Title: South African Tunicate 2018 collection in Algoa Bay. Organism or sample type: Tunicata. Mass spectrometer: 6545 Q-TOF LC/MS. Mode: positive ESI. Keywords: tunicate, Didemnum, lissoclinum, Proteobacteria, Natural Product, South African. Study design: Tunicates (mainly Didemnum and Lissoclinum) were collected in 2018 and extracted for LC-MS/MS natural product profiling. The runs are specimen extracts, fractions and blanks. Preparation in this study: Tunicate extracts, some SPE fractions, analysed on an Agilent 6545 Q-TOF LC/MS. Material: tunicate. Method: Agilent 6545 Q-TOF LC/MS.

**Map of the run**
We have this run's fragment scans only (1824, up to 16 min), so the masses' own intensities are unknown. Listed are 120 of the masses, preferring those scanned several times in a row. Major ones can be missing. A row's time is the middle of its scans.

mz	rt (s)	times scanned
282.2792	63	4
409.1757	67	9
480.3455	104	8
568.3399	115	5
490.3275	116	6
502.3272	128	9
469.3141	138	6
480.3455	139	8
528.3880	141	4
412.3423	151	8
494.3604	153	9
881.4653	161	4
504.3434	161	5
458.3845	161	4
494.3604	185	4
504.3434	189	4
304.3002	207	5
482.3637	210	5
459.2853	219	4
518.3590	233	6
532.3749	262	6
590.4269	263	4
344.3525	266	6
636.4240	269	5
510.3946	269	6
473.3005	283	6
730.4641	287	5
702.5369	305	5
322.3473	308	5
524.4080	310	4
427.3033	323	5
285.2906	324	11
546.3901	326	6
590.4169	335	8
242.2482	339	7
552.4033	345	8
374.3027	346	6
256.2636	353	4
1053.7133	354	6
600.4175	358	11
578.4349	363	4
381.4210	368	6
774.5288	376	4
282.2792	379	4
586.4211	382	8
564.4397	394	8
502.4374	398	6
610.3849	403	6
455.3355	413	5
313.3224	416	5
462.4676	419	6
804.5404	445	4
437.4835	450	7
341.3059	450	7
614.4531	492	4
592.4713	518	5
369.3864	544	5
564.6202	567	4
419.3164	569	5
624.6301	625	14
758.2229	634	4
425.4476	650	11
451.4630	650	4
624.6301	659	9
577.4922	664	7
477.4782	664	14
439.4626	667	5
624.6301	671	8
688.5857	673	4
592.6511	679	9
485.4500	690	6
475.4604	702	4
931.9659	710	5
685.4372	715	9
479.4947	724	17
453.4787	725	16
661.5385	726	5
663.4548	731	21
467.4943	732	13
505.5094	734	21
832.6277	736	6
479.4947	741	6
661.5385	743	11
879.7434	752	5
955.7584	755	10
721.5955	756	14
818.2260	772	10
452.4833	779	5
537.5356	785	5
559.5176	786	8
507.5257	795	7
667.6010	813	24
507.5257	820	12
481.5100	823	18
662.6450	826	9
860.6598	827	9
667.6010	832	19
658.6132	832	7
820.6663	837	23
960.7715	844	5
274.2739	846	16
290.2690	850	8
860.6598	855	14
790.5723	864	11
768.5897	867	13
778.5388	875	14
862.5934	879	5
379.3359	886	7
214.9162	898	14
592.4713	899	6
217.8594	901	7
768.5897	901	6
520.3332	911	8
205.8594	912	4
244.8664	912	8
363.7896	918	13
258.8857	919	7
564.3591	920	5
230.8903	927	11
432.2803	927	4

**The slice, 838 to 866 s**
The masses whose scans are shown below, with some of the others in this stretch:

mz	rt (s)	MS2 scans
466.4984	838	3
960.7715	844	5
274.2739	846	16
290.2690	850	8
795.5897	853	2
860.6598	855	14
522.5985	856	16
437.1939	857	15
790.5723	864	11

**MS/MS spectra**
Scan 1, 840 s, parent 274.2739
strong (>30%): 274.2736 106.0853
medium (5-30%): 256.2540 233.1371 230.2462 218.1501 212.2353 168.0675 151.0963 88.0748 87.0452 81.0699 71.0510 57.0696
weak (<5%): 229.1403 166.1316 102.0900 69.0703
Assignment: Ion formula C16H36NO2+; adduct and structure open. A better scan would help confirm this.

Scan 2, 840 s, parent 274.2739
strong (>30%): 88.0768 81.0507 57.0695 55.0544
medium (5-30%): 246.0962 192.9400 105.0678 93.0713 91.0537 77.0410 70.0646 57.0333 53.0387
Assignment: Ion C16H36NO2+, likely [M+H]+ of C16H35NO2; structure open. (p = 0.86).
Annotated peaks: 53.0387 C4H5+; 55.0544 C4H7+; 57.0333 C3H5O+; 57.0695 C4H9+; 70.0646 C4H8N+
Ranked candidates: Lauryldiethanolamine, CCCCCCCCCCCCN(CCO)CCO as [M+H]+ (0.34); Palmitic acid, CCCCCCCCCCCCCCCC(=O)O as [M+NH4]+ (0.12); other (0.54)

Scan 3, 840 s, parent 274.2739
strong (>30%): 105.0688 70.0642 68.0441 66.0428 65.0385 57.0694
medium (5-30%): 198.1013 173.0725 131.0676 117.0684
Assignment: Tentative composition C16H36NO2+.

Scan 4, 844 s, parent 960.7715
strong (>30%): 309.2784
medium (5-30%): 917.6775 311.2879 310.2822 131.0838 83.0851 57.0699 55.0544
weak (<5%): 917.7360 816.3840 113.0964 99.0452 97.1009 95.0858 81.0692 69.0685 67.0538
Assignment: Low-mass fragments fit 83.0851 C6H11+, 57.0699 C4H9+, 55.0544 C4H7+.

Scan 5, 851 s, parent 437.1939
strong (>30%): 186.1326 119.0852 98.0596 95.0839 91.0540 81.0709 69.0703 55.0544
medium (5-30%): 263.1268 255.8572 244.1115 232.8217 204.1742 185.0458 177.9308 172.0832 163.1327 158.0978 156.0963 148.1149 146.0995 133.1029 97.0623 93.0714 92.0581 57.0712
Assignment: Tentative composition C24H30NaO6+. (p = 0.60).
Annotated peaks: 55.0544 C4H7+; 69.0703 C5H9+; 91.0540 C7H7+; 97.0623 C4H10NaO+; 119.0852 C9H11+; 163.1327 C8H19O3+; 263.1268 C15H19O4+ (C9H11NaO2 lost)

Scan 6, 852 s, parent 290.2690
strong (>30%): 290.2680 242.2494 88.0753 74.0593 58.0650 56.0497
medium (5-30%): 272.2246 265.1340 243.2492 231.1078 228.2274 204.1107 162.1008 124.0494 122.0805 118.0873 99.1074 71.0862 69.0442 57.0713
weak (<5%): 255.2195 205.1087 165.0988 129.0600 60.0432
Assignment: Ion formula C16H36NO3+; adduct and structure open. A better scan would help confirm this. (p = 0.95).
Annotated peaks: 56.0497 C3H6N+; 58.0650 C3H8N+; 71.0862 C5H11+; 74.0593 C3H8NO+; 88.0753 C4H10NO+; 122.0805 C4H12NO3+ (C12H24 lost); 290.2680 C16H36NO3+ precursor

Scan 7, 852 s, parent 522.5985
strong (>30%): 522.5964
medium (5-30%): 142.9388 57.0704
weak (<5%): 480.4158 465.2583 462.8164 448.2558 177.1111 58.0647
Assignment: Tentative composition C36H76N+.

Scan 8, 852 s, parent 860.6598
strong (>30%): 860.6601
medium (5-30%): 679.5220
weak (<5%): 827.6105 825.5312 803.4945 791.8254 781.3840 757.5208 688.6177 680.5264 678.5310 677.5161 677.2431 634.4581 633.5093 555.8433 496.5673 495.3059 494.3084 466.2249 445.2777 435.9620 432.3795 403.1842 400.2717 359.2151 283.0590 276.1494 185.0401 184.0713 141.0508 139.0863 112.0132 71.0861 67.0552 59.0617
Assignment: Low-mass fragments fit 139.0863 C7H11N2O+, 71.0861 C5H11+.

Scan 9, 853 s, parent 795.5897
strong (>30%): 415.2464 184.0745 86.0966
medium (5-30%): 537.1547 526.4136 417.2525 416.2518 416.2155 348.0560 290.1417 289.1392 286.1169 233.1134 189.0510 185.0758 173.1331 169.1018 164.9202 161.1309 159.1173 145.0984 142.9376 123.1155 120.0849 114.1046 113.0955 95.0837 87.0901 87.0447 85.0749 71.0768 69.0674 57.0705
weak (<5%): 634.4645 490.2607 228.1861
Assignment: Low-mass fragments fit 173.1331 C13H17+, 169.1018 C13H13+, 159.1173 C12H15+, 86.0966 C5H12N+, 57.0705 C4H9+.

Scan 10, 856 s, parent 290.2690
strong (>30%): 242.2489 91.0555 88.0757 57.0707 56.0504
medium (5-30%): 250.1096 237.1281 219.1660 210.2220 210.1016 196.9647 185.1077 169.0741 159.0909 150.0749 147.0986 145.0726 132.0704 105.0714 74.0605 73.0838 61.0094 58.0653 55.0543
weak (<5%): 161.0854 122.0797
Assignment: Ion C16H36NO3+, likely [M+H]+ of C16H35NO3; structure open.

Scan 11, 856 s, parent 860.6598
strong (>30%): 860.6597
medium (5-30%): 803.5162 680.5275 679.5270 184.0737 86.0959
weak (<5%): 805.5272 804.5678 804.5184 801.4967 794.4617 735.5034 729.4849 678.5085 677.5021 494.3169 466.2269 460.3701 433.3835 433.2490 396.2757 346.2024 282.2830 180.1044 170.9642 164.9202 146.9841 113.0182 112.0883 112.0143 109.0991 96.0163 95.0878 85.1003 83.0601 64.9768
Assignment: Low-mass fragments fit 86.0959 C5H12N+, 83.0601 C4H7N2+.

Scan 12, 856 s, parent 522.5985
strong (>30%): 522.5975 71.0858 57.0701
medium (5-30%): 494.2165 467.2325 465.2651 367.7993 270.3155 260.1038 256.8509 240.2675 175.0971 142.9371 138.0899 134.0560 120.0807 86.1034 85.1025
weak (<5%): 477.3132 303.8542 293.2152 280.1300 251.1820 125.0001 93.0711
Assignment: Tentatively N,N-Didodecyl-1-dodecanamine, CCCCCCCCCCCCN(CCCCCCCCCCCC)CCCCCCCCCCCC or a related isomer (C36H75N, [M+H]+). (p = 0.59). Class: Organonitrogen compounds.
Annotated peaks: 57.0701 C4H9+; 71.0858 C5H11+; 240.2675 C16H34N+; 270.3155 C18H40N+; 522.5975 C36H76N+ precursor

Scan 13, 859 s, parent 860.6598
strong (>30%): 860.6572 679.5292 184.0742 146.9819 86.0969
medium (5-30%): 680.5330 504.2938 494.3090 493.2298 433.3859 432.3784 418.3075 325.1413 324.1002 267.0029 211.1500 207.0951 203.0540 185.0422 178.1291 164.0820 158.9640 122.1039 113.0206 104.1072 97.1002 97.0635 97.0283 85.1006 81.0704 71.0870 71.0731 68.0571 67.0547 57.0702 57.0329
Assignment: Low-mass fragments fit 104.1072 C5H14NO+, 97.0283 C5H5O2+, 86.0969 C5H12N+, 85.1006 C6H13+, 81.0704 C6H9+, 67.0547 C5H7+, 57.0702 C4H9+, 57.0329 C3H5O+. Often a marker: 104.1072 (choline); isomers are possible.

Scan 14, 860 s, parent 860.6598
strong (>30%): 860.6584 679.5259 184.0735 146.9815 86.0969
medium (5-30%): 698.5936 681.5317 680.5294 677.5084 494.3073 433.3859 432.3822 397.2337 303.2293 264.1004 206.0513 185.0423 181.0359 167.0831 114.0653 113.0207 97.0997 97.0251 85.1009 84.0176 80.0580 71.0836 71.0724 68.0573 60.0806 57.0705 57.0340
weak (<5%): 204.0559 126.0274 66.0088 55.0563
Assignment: Low-mass fragments fit 86.0969 C5H12N+, 85.1009 C6H13+, 60.0806 C3H10N+, 57.0705 C4H9+, 57.0340 C3H5O+.

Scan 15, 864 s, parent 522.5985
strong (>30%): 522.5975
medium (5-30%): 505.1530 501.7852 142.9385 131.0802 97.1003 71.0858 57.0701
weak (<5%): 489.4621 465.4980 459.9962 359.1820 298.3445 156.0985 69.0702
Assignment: Ion formula C36H76N+; adduct and structure open.

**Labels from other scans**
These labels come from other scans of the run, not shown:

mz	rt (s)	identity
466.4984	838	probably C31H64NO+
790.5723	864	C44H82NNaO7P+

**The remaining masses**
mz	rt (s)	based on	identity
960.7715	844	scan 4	unlabelled
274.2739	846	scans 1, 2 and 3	probably C16H35NO2 [M+H]+
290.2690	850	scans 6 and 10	probably C16H35NO3 [M+H]+
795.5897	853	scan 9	unlabelled
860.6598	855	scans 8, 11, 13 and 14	unlabelled
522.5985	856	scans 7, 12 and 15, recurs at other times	tentatively N,N-Didodecyl-1-dodecanamine or an isomer, C36H75N [M+H]+, usually a lab contaminant (perhaps background, or a peak's tail)
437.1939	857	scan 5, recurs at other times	tentatively C24H30NaO6+ (perhaps background, or a peak's tail)